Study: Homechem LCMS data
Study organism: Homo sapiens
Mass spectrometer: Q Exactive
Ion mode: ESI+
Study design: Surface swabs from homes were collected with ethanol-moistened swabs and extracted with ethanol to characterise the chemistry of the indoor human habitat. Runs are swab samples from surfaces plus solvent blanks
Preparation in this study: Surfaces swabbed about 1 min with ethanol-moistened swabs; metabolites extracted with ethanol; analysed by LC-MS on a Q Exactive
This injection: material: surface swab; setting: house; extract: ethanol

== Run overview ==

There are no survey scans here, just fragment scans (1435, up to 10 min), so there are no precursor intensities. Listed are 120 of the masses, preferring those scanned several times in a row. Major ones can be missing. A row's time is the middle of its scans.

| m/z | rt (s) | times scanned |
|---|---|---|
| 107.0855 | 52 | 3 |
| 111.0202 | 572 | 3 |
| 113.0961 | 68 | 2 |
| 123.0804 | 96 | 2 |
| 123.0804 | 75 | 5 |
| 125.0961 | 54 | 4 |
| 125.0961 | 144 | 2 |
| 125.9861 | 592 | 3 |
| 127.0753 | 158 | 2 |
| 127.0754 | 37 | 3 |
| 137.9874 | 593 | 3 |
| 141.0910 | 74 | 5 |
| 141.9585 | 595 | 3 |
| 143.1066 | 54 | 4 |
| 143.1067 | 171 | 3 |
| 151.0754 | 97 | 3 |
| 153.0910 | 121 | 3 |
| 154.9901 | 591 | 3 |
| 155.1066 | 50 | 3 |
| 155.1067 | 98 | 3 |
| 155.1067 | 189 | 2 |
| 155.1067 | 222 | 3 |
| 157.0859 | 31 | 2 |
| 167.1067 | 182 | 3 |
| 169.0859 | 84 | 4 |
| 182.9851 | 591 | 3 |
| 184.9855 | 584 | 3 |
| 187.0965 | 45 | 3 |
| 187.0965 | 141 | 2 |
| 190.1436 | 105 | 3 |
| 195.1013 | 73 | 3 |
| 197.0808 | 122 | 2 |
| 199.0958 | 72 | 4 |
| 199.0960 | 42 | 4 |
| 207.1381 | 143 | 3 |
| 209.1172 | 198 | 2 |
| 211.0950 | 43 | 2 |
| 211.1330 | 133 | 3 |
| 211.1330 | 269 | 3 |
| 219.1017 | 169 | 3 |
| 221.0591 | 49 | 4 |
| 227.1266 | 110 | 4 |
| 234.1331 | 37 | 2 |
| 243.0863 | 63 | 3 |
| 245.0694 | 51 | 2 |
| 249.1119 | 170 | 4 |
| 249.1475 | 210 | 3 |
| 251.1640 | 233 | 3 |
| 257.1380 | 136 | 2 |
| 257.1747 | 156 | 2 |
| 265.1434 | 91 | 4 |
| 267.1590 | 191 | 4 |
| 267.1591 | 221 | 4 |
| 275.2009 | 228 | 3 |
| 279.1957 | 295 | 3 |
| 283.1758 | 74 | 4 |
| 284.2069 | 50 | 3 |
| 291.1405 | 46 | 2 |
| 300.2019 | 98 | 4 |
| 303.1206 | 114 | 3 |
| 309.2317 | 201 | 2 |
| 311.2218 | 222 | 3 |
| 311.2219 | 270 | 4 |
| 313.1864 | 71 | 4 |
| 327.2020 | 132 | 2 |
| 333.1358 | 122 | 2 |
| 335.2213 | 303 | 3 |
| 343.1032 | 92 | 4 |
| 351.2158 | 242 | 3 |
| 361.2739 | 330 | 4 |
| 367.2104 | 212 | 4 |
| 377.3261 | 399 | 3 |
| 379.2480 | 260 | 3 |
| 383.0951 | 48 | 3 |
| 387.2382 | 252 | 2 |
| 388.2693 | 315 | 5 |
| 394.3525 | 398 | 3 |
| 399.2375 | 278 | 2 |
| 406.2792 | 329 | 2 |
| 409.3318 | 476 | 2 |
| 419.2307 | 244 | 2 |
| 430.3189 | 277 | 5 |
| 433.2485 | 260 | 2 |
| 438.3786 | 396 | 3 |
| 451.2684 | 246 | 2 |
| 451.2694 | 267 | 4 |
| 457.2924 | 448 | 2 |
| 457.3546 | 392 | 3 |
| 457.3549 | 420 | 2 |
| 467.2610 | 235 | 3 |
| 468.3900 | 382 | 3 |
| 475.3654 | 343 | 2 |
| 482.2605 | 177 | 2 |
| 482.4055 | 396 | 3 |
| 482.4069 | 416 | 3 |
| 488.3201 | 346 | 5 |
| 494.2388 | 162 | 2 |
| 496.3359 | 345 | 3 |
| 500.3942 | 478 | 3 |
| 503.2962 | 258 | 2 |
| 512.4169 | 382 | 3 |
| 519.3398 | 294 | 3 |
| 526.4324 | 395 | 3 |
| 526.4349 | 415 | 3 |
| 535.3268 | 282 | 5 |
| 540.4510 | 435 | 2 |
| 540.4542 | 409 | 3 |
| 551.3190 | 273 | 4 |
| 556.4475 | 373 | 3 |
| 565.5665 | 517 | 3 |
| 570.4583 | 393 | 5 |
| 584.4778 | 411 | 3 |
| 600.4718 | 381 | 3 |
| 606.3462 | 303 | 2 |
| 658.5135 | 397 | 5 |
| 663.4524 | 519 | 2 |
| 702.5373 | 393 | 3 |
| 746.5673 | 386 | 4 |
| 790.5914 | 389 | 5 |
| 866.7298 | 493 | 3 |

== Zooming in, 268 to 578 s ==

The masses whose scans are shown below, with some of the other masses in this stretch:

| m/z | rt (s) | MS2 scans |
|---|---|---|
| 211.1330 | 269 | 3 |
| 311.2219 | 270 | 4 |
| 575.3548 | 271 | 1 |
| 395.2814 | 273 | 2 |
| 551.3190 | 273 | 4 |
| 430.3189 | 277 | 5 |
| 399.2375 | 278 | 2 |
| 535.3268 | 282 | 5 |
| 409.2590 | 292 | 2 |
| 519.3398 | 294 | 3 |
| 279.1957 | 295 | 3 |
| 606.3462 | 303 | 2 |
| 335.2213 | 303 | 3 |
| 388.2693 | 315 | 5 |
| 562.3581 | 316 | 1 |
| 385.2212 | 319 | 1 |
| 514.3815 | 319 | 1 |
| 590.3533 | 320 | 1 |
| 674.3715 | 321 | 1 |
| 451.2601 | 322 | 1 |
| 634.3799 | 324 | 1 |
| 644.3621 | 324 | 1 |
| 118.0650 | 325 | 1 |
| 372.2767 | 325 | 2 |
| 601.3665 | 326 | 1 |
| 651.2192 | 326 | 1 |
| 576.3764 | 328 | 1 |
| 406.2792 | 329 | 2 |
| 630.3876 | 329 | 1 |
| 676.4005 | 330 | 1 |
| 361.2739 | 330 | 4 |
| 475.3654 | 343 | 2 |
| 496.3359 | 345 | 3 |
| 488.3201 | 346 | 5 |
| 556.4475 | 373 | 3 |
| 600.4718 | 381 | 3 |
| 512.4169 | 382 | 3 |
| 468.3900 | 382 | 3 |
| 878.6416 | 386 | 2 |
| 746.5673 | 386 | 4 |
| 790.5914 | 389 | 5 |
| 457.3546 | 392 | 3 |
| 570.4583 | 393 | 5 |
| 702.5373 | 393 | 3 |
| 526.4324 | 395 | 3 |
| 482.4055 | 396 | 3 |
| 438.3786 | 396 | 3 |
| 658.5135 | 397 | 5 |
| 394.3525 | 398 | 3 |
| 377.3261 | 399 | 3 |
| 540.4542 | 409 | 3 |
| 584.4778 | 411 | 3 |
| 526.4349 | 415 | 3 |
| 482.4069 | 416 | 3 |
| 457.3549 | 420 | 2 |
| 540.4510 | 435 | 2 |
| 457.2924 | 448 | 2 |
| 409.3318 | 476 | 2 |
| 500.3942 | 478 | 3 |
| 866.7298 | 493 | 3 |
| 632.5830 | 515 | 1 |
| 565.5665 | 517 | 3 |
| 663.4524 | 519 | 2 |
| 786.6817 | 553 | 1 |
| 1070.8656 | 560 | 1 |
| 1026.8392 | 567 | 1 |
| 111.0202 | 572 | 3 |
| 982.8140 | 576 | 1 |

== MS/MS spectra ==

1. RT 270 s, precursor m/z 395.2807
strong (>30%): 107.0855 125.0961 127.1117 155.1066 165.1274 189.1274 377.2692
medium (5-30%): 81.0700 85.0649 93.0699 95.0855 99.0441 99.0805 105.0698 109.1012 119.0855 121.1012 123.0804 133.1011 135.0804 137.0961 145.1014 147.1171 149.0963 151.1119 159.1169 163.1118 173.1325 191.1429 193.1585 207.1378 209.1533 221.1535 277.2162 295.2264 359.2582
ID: Mass differences fit H2O to 377.2692. Tentative formulas, best first: C23H39O5+ 0.76; C24H35N4O+ 0.22. Assuming C23H39O5+: assigned product ions: 377.2692 C23H37O4+, 359.2582 C23H35O3+, 295.2264 C18H31O3+, 277.2162 C18H29O2+, 221.1535 C14H21O2+, 209.1533 C13H21O2+, 207.1378 C13H19O2+, 193.1585 C13H21O+, 191.1429 C13H19O+, 189.1274 C13H17O+, 173.1325 C13H17+, 165.1274 C11H17O+, 163.1118 C11H15O+, 159.1169 C12H15+, 155.1066 C9H15O2+, 151.1119 C10H15O+, 149.0963 C10H13O+, 147.1171 C11H15+, 145.1014 C11H13+, 137.0961 C9H13O+, 135.0804 C9H11O+, 133.1011 C10H13+, 127.1117 C8H15O+, 123.0804 C8H11O+, 119.0855 C9H11+, 109.1012 C8H13+, 107.0855 C8H11+, 105.0698 C8H9+, 99.0805 C6H11O+, 99.0441 C5H7O2+, 95.0855 C7H11+, 93.0699 C7H9+, 85.0649 C5H9O+, 81.0700 C6H9+. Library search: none. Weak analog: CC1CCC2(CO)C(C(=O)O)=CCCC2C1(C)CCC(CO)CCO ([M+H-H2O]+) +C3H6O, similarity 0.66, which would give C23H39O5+.

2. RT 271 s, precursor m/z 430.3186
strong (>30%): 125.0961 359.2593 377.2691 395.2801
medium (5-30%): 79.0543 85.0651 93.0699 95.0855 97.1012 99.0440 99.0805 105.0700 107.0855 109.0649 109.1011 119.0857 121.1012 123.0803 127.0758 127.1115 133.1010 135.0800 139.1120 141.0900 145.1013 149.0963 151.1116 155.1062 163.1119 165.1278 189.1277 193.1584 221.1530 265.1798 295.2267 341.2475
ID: Best ion formula, uncertain: C23H44NO6+. A better scan would help confirm this. Estimated probability 0.58.
Peak formulas, by exact mass: m/z 395.2801 C23H39O5+ | m/z 377.2691 C23H37O4+ | m/z 359.2593 C23H35O3+ | m/z 341.2475 C23H33O2+ | m/z 295.2267 C18H31O3+ | m/z 221.1530 C14H21O2+ | m/z 193.1584 C13H21O+ | m/z 189.1277 C13H17O+ | m/z 165.1278 C11H17O+ | m/z 163.1119 C11H15O+ | m/z 155.1062 C9H15O2+ | m/z 151.1116 C10H15O+ | m/z 149.0963 C10H13O+ | m/z 145.1013 C11H13+ | m/z 141.0900 C8H13O2+ | m/z 139.1120 C9H15O+ | m/z 135.0800 C9H11O+ | m/z 133.1010 C10H13+ | m/z 127.1115 C8H15O+ | m/z 127.0758 C7H11O2+ | m/z 123.0803 C8H11O+ | m/z 119.0857 C9H11+ | m/z 109.1011 C8H13+ | m/z 109.0649 C7H9O+ | m/z 107.0855 C8H11+ | m/z 105.0700 C8H9+ | m/z 99.0805 C6H11O+ | m/z 99.0440 C5H7O2+ | m/z 97.1012 C7H13+ | m/z 95.0855 C7H11+ | m/z 93.0699 C7H9+ | m/z 85.0651 C5H9O+ | m/z 79.0543 C6H7+

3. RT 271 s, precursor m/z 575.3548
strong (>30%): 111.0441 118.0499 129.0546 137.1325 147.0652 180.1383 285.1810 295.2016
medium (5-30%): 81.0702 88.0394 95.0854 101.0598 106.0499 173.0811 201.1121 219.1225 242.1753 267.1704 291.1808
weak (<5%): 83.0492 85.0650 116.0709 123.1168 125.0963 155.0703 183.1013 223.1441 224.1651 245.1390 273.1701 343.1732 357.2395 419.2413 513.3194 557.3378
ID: Likely formula C28H50N2O10 ([M+H]+, ion C28H51N2O10+). Estimated probability 0.81.
Peak formulas, by exact mass: m/z 357.2395 C18H33N2O5+ | m/z 295.2016 C16H27N2O3+ | m/z 291.1808 C14H27O6+ | m/z 285.1810 C14H25N2O4+ | m/z 267.1704 C14H23N2O3+ | m/z 245.1390 C12H21O5+ | m/z 242.1753 C13H24NO3+ | m/z 223.1441 C12H19N2O2+ | m/z 219.1225 C10H19O5+ | m/z 201.1121 C10H17O4+ | m/z 183.1013 C10H15O3+ | m/z 180.1383 C11H18NO+ | m/z 173.0811 C8H13O4+ | m/z 147.0652 C6H11O4+ | m/z 137.1325 C10H17+ | m/z 129.0546 C6H9O3+ | m/z 123.1168 C9H15+ | m/z 118.0499 C4H8NO3+ | m/z 111.0441 C6H7O2+ | m/z 106.0499 C3H8NO3+ | m/z 101.0598 C5H9O2+ | m/z 95.0854 C7H11+ | m/z 88.0394 C3H6NO2+ | m/z 81.0702 C6H9+

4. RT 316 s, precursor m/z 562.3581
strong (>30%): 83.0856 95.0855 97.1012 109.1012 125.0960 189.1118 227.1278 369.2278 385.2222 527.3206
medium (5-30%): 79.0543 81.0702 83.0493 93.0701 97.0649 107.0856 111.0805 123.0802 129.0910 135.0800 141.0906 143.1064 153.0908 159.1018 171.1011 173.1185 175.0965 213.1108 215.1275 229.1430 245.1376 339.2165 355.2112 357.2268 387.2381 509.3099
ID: Best ion formula, uncertain: C28H52NO10+.
Peak formulas, by exact mass: m/z 527.3206 C28H47O9+ | m/z 509.3099 C28H45O8+ | m/z 387.2381 C20H35O7+ | m/z 385.2222 C20H33O7+ | m/z 369.2278 C20H33O6+ | m/z 357.2268 C19H33O6+ | m/z 355.2112 C19H31O6+ | m/z 339.2165 C19H31O5+ | m/z 245.1376 C12H21O5+ | m/z 229.1430 C12H21O4+ | m/z 227.1278 C12H19O4+ | m/z 215.1275 C11H19O4+ | m/z 189.1118 C9H17O4+ | m/z 175.0965 C8H15O4+ | m/z 171.1011 C9H15O3+ | m/z 159.1018 C8H15O3+ | m/z 153.0908 C9H13O2+ | m/z 143.1064 C8H15O2+ | m/z 141.0906 C8H13O2+ | m/z 135.0800 C9H11O+ | m/z 129.0910 C7H13O2+ | m/z 123.0802 C8H11O+ | m/z 111.0805 C7H11O+ | m/z 109.1012 C8H13+ | m/z 107.0856 C8H11+ | m/z 97.1012 C7H13+ | m/z 97.0649 C6H9O+ | m/z 95.0855 C7H11+ | m/z 93.0701 C7H9+ | m/z 83.0856 C6H11+ | m/z 83.0493 C5H7O+ | m/z 81.0702 C6H9+ | m/z 79.0543 C6H7+

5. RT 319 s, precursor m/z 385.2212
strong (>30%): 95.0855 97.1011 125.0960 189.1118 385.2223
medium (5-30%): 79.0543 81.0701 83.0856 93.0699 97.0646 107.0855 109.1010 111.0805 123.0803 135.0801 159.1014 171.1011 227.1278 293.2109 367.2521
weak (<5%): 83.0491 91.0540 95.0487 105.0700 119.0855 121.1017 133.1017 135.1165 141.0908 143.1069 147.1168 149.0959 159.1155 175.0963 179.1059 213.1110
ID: Small ions: 159.1014 C8H15O3+, 123.0803 C8H11O+, 111.0805 C7H11O+, 109.1010 C8H13+, 107.0855 C8H11+, 97.1011 C7H13+, 97.0646 C6H9O+, 95.0855 C7H11+, 93.0699 C7H9+, 83.0856 C6H11+, 81.0701 C6H9+, 79.0543 C6H7+. Tentative formulas, best first: C20H33O7+ 0.49. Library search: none.

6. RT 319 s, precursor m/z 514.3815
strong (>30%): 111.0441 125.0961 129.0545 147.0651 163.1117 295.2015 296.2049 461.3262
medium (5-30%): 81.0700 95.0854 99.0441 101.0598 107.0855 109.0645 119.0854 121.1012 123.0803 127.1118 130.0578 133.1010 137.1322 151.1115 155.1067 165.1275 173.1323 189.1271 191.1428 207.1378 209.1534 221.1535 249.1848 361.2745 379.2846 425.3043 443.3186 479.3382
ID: Small ions: 173.1323 C13H17+, 165.1275 C11H17O+, 163.1117 C11H15O+, 155.1067 C9H15O2+, 137.1322 C10H17+, 133.1010 C10H13+, 129.0545 C6H9O3+, 127.1118 C8H15O+, 123.0803 C8H11O+, 119.0854 C9H11+, 111.0441 C6H7O2+, 107.0855 C8H11+, 101.0598 C5H9O2+, 99.0441 C5H7O2+, 95.0854 C7H11+, 81.0700 C6H9+. No formula scored well. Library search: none.

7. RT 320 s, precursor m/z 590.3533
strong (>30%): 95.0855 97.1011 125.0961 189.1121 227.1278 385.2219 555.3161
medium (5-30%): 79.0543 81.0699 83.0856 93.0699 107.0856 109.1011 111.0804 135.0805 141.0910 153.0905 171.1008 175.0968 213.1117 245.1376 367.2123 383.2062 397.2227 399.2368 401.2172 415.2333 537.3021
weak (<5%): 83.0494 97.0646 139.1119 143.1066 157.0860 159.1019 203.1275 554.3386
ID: Best ion formula, uncertain: C29H52NO11+. This ion alone may not settle the call. Estimated probability 0.51.
Peak formulas, by exact mass: m/z 555.3161 C29H47O10+ | m/z 415.2333 C21H35O8+ | m/z 401.2172 C20H33O8+ | m/z 399.2368 C21H35O7+ | m/z 397.2227 C21H33O7+ | m/z 385.2219 C20H33O7+ | m/z 383.2062 C20H31O7+ | m/z 367.2123 C20H31O6+ | m/z 245.1376 C12H21O5+ | m/z 227.1278 C12H19O4+ | m/z 213.1117 C11H17O4+ | m/z 189.1121 C9H17O4+ | m/z 175.0968 C8H15O4+ | m/z 171.1008 C9H15O3+ | m/z 157.0860 C8H13O3+ | m/z 153.0905 C9H13O2+ | m/z 143.1066 C8H15O2+ | m/z 141.0910 C8H13O2+ | m/z 135.0805 C9H11O+ | m/z 111.0804 C7H11O+ | m/z 109.1011 C8H13+ | m/z 107.0856 C8H11+ | m/z 97.1011 C7H13+ | m/z 95.0855 C7H11+ | m/z 93.0699 C7H9+ | m/z 83.0856 C6H11+ | m/z 81.0699 C6H9+ | m/z 79.0543 C6H7+

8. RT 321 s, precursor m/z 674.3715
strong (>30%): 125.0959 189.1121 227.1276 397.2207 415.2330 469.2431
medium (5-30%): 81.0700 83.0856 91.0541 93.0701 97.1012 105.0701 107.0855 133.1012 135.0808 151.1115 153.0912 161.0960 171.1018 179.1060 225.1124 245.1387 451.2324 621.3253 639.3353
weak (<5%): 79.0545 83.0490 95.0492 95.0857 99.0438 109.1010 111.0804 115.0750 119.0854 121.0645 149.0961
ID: Mass differences fit H2O + NH3 to 639.3353. Small ions: 171.1018 C9H15O3+, 151.1115 C10H15O+, 135.0808 C9H11O+, 133.1012 C10H13+, 107.0855 C8H11+, 105.0701 C8H9+, 97.1012 C7H13+, 93.0701 C7H9+, 91.0541 C7H7+, 83.0856 C6H11+, 81.0700 C6H9+. Tentative formulas, best first: C33H56NO13+ 0.12. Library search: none.

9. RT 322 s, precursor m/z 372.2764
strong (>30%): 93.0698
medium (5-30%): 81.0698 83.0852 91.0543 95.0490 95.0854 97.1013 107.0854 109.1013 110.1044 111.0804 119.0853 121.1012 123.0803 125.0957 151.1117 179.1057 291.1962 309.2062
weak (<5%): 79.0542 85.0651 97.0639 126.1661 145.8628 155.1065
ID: Best ion formula, uncertain: C20H38NO5+. A better scan would help confirm this. Estimated probability 0.64.
Peak formulas, by exact mass: m/z 309.2062 C18H29O4+ | m/z 291.1962 C18H27O3+ | m/z 179.1057 C11H15O2+ | m/z 155.1065 C9H15O2+ | m/z 151.1117 C10H15O+ | m/z 123.0803 C8H11O+ | m/z 119.0853 C9H11+ | m/z 111.0804 C7H11O+ | m/z 109.1013 C8H13+ | m/z 107.0854 C8H11+ | m/z 97.1013 C7H13+ | m/z 97.0639 C6H9O+ | m/z 95.0854 C7H11+ | m/z 95.0490 C6H7O+ | m/z 93.0698 C7H9+ | m/z 91.0543 C7H7+ | m/z 83.0852 C6H11+ | m/z 81.0698 C6H9+ | m/z 79.0542 C6H7+

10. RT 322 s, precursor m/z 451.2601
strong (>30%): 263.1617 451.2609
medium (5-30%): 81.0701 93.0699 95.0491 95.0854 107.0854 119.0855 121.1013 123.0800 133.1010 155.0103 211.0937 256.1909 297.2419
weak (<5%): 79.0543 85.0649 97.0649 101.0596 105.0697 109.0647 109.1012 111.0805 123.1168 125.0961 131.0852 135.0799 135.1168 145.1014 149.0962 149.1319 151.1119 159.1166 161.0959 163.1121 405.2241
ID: Small ions: 133.1010 C10H13+, 119.0855 C9H11+, 107.0854 C8H11+, 95.0854 C7H11+, 95.0491 C6H7O+, 93.0699 C7H9+, 81.0701 C6H9+. Tentative formulas, best first: C22H40N2NaO4S+ 0.09. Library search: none.

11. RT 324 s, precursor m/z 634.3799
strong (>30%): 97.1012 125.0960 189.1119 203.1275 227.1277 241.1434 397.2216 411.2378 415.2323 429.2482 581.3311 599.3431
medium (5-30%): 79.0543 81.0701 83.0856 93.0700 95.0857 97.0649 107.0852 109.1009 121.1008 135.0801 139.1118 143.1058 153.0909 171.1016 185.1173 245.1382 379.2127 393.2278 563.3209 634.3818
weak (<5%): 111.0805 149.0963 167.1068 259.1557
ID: Best ion formula, uncertain: C31H56NO12+.
Peak formulas, by exact mass: m/z 634.3818 C31H56NO12+ precursor | m/z 599.3431 C31H51O11+ | m/z 581.3311 C31H49O10+ | m/z 563.3209 C31H47O9+ | m/z 429.2482 C22H37O8+ | m/z 415.2323 C21H35O8+ | m/z 411.2378 C22H35O7+ | m/z 397.2216 C21H33O7+ | m/z 245.1382 C12H21O5+ | m/z 241.1434 C13H21O4+ | m/z 227.1277 C12H19O4+ | m/z 203.1275 C10H19O4+ | m/z 189.1119 C9H17O4+ | m/z 185.1173 C10H17O3+ | m/z 171.1016 C9H15O3+ | m/z 167.1068 C10H15O2+ | m/z 153.0909 C9H13O2+ | m/z 143.1058 C8H15O2+ | m/z 139.1118 C9H15O+ | m/z 135.0801 C9H11O+ | m/z 111.0805 C7H11O+ | m/z 109.1009 C8H13+ | m/z 107.0852 C8H11+ | m/z 97.1012 C7H13+ | m/z 97.0649 C6H9O+ | m/z 95.0857 C7H11+ | m/z 93.0700 C7H9+ | m/z 83.0856 C6H11+ | m/z 81.0701 C6H9+ | m/z 79.0543 C6H7+

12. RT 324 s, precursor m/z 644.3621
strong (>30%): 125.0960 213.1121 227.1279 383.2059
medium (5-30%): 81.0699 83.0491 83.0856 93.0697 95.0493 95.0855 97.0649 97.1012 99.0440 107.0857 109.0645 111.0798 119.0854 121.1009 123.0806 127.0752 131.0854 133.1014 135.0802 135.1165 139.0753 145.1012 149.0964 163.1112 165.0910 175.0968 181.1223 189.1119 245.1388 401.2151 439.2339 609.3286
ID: Small ions: 149.0964 C10H13O+, 145.1012 C11H13+, 135.1165 C10H15+, 135.0802 C9H11O+, 133.1014 C10H13+, 131.0854 C10H11+, 127.0752 C7H11O2+, 123.0806 C8H11O+, 119.0854 C9H11+, 107.0857 C8H11+, 99.0440 C5H7O2+, 97.1012 C7H13+, 97.0649 C6H9O+, 95.0855 C7H11+, 95.0493 C6H7O+, 93.0697 C7H9+, 83.0856 C6H11+, 83.0491 C5H7O+, 81.0699 C6H9+. Tentative formulas, best first: C32H54NO12+ 0.15. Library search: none.

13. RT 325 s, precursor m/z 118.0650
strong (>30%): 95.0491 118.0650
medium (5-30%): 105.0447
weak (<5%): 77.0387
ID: Best ion formula, uncertain: C8H8N+.

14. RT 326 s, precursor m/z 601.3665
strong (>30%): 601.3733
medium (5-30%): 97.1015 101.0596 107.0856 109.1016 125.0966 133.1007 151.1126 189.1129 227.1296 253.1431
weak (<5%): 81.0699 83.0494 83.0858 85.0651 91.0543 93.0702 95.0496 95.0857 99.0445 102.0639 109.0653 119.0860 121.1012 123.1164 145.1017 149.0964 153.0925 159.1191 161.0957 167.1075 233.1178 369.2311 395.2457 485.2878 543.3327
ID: Small ions: 149.0964 C10H13O+, 145.1017 C11H13+, 133.1007 C10H13+, 123.1164 C9H15+, 119.0860 C9H11+, 109.1016 C8H13+, 109.0653 C7H9O+, 107.0856 C8H11+, 101.0596 C5H9O2+, 99.0445 C5H7O2+, 97.1015 C7H13+, 95.0857 C7H11+, 95.0496 C6H7O+, 93.0702 C7H9+, 91.0543 C7H7+, 85.0651 C5H9O+, 83.0858 C6H11+, 83.0494 C5H7O+, 81.0699 C6H9+. No formula scored well. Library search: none.

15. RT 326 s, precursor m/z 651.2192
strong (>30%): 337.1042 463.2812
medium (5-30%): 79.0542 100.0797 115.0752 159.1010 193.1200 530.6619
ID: Best ion formula, uncertain: C36H36NaO10+. Estimated probability 0.69.
Peak formulas, by exact mass: m/z 337.1042 C18H18NaO5+ | m/z 193.1200 C10H18NaO2+ | m/z 159.1010 C8H15O3+ | m/z 115.0752 C6H11O2+ | m/z 79.0542 C6H7+

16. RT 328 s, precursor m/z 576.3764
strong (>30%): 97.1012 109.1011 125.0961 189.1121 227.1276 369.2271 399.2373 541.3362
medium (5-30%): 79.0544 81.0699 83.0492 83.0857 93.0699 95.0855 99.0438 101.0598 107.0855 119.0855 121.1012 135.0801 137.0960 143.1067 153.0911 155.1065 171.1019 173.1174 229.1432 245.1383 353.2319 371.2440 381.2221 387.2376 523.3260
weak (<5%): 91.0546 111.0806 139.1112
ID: Best ion formula, uncertain: C29H54NO10+.
Peak formulas, by exact mass: m/z 541.3362 C29H49O9+ | m/z 523.3260 C29H47O8+ | m/z 399.2373 C21H35O7+ | m/z 387.2376 C20H35O7+ | m/z 371.2440 C20H35O6+ | m/z 369.2271 C20H33O6+ | m/z 353.2319 C20H33O5+ | m/z 245.1383 C12H21O5+ | m/z 229.1432 C12H21O4+ | m/z 227.1276 C12H19O4+ | m/z 189.1121 C9H17O4+ | m/z 173.1174 C9H17O3+ | m/z 171.1019 C9H15O3+ | m/z 155.1065 C9H15O2+ | m/z 153.0911 C9H13O2+ | m/z 143.1067 C8H15O2+ | m/z 139.1112 C9H15O+ | m/z 137.0960 C9H13O+ | m/z 135.0801 C9H11O+ | m/z 119.0855 C9H11+ | m/z 111.0806 C7H11O+ | m/z 109.1011 C8H13+ | m/z 107.0855 C8H11+ | m/z 101.0598 C5H9O2+ | m/z 99.0438 C5H7O2+ | m/z 97.1012 C7H13+ | m/z 95.0855 C7H11+ | m/z 93.0699 C7H9+ | m/z 91.0546 C7H7+ | m/z 83.0857 C6H11+ | m/z 83.0492 C5H7O+ | m/z 81.0699 C6H9+ | m/z 79.0544 C6H7+

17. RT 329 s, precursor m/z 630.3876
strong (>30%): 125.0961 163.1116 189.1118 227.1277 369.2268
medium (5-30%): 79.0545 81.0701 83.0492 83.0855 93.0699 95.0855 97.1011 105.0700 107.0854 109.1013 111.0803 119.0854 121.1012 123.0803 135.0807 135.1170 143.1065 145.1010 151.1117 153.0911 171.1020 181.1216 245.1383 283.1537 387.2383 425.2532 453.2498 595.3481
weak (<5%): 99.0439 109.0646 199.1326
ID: Likely formula C32H52O11 ([M+NH4]+, ion C32H56NO11+). Estimated probability 0.75.
Peak formulas, by exact mass: m/z 595.3481 C32H51O10+ | m/z 453.2498 C24H37O8+ | m/z 425.2532 C23H37O7+ | m/z 387.2383 C20H35O7+ | m/z 369.2268 C20H33O6+ | m/z 283.1537 C15H23O5+ | m/z 245.1383 C12H21O5+ | m/z 227.1277 C12H19O4+ | m/z 199.1326 C11H19O3+ | m/z 189.1118 C9H17O4+ | m/z 181.1216 C11H17O2+ | m/z 171.1020 C9H15O3+ | m/z 163.1116 C11H15O+ | m/z 153.0911 C9H13O2+ | m/z 151.1117 C10H15O+ | m/z 145.1010 C11H13+ | m/z 143.1065 C8H15O2+ | m/z 135.1170 C10H15+ | m/z 135.0807 C9H11O+ | m/z 123.0803 C8H11O+ | m/z 119.0854 C9H11+ | m/z 111.0803 C7H11O+ | m/z 109.1013 C8H13+ | m/z 109.0646 C7H9O+ | m/z 107.0854 C8H11+ | m/z 105.0700 C8H9+ | m/z 99.0439 C5H7O2+ | m/z 97.1011 C7H13+ | m/z 95.0855 C7H11+ | m/z 93.0699 C7H9+ | m/z 83.0855 C6H11+ | m/z 83.0492 C5H7O+ | m/z 81.0701 C6H9+ | m/z 79.0545 C6H7+

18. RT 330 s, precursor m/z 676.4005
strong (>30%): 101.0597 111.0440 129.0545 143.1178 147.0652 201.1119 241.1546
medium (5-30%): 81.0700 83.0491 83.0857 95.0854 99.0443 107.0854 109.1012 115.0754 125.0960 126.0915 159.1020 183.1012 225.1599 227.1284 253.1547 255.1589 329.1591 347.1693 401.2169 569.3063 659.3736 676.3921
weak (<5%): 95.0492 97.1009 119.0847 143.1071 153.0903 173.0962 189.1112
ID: Mass differences fit NH3 to 659.3736. Small ions: 159.1020 C8H15O3+, 147.0652 C6H11O4+, 143.1178 C7H15N2O+, 129.0545 C6H9O3+, 126.0915 C7H12NO+, 115.0754 C6H11O2+, 111.0440 C6H7O2+, 109.1012 C8H13+, 107.0854 C8H11+, 101.0597 C5H9O2+, 99.0443 C5H7O2+, 95.0854 C7H11+, 83.0857 C6H11+, 83.0491 C5H7O+, 81.0700 C6H9+. Tentative formulas, best first: C32H58N3O12+ 0.43. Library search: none.

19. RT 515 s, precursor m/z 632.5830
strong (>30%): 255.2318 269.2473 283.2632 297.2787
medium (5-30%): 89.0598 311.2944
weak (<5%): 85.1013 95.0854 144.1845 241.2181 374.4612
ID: Likely formula C37H74O6 ([M+NH4]+, ion C37H78NO6+). Estimated probability 0.83.
Candidates for C37H74O6 [M+NH4]+, with the chance of each: CCCCCCCCCCCCCCCCCCCCCCCCCCCCC(=O)OCCOCCOCCOCCO (in silico) (14%) | CCCCCCCCCCCCCCCC(=O)OCCOCCOCCOCCOCCCCCCCCCCCCC (9%) | none of these (77%)
Peak formulas, by exact mass: m/z 311.2944 C20H39O2+ | m/z 297.2787 C19H37O2+ | m/z 283.2632 C18H35O2+ | m/z 269.2473 C17H33O2+ | m/z 255.2318 C16H31O2+ | m/z 95.0854 C7H11+ | m/z 85.1013 C6H13+

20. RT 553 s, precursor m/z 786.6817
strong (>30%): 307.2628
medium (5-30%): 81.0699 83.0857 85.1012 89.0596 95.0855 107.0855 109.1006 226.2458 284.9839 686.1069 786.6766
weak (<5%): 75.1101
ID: Small ions: 109.1006 C8H13+, 107.0855 C8H11+, 95.0855 C7H11+, 89.0596 C4H9O2+, 85.1012 C6H13+, 83.0857 C6H11+, 81.0699 C6H9+. No formula scored well. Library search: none.

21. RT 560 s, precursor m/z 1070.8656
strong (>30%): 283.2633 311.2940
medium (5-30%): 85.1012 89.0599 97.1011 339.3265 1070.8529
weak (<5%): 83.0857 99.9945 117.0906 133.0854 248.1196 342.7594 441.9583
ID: Small ions: 97.1011 C7H13+, 89.0599 C4H9O2+, 85.1012 C6H13+. No formula scored well. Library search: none.

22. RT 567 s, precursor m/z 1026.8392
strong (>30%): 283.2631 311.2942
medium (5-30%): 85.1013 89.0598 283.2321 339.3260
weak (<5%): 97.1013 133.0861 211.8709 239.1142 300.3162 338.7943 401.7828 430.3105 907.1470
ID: Small ions: 89.0598 C4H9O2+, 85.1013 C6H13+. No formula scored well. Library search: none.

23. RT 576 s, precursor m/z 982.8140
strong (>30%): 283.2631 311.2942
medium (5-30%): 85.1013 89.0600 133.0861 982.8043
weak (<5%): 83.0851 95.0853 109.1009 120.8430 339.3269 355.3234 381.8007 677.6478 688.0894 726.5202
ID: Small ions: 133.0861 C6H13O3+, 89.0600 C4H9O2+, 85.1013 C6H13+. No formula scored well. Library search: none.

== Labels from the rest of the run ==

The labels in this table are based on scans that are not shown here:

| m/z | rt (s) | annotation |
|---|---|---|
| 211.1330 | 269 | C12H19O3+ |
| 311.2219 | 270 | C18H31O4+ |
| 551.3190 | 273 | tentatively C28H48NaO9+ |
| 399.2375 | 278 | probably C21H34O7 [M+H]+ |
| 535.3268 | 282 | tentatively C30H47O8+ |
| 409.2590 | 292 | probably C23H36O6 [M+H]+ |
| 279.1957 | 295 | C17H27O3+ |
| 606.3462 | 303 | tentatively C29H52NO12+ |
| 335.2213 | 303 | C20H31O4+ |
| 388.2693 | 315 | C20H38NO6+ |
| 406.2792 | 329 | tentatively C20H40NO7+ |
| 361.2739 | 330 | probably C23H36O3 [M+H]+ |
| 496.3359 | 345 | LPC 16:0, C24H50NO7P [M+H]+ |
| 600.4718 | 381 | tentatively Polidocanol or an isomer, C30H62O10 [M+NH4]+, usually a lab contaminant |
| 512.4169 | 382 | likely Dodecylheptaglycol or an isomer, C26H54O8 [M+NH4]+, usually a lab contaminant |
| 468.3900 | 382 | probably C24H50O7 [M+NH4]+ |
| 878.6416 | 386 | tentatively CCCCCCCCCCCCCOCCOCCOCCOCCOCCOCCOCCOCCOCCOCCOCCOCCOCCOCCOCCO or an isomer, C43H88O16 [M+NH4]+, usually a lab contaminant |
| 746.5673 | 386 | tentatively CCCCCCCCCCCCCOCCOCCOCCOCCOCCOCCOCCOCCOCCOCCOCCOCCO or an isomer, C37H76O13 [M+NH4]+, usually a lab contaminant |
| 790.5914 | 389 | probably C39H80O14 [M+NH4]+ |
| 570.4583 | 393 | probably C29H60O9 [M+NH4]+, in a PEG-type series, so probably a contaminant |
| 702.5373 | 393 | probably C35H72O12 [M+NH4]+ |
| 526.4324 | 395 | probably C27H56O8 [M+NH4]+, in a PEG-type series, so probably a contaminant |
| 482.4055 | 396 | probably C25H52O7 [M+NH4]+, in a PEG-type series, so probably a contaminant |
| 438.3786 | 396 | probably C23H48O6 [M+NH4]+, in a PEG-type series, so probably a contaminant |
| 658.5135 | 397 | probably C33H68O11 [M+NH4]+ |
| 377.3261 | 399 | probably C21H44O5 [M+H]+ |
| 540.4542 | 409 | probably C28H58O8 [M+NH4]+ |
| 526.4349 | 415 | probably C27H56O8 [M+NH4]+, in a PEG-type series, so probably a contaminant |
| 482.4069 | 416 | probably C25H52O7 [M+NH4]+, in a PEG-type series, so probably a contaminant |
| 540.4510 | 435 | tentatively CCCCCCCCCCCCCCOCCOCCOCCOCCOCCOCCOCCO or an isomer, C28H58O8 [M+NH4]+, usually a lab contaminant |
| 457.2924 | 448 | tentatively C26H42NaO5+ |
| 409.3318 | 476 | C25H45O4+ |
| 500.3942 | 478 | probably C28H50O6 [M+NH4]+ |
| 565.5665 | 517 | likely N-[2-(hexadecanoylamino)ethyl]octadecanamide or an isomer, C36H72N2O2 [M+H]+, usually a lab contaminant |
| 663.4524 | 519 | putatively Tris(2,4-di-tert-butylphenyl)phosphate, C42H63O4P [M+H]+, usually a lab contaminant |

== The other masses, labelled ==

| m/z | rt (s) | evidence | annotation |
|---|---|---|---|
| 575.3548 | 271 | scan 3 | probably C28H50N2O10 [M+H]+ |
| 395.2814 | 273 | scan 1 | unlabelled |
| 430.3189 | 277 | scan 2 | tentatively C23H44NO6+ |
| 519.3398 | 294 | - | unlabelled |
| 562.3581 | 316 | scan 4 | tentatively C28H52NO10+ |
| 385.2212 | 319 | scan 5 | unlabelled |
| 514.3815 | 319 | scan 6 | unlabelled |
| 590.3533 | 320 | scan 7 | tentatively C29H52NO11+ |
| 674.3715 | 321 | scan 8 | unlabelled |
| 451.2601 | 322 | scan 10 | unlabelled |
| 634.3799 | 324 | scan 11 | tentatively C31H56NO12+ |
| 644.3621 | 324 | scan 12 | unlabelled |
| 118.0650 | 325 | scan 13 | tentatively C8H8N+ |
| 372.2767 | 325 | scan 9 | tentatively C20H38NO5+ |
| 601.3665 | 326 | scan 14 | unlabelled |
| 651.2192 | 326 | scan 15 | tentatively C36H36NaO10+ |
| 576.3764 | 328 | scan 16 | tentatively C29H54NO10+ |
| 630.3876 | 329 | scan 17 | probably C32H52O11 [M+NH4]+ |
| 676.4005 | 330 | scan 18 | unlabelled |
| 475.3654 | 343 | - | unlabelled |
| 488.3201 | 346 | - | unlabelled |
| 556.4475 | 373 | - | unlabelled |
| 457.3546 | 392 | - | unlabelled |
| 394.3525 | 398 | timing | probably [M+NH4]+ of the molecule that gives 377.3261 (C21H44O5) |
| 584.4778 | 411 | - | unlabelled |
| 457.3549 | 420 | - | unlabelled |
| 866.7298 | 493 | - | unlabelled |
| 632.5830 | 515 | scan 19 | probably C37H74O6 [M+NH4]+ |
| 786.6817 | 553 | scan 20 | unlabelled |
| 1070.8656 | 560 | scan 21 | unlabelled |
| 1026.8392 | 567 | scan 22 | unlabelled |
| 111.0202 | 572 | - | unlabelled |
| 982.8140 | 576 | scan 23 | unlabelled |

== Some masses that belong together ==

- At 399 s, 2 masses probably come from one molecule, C21H44O5: 377.3261 [M+H]+ and 394.3525 [M+NH4]+.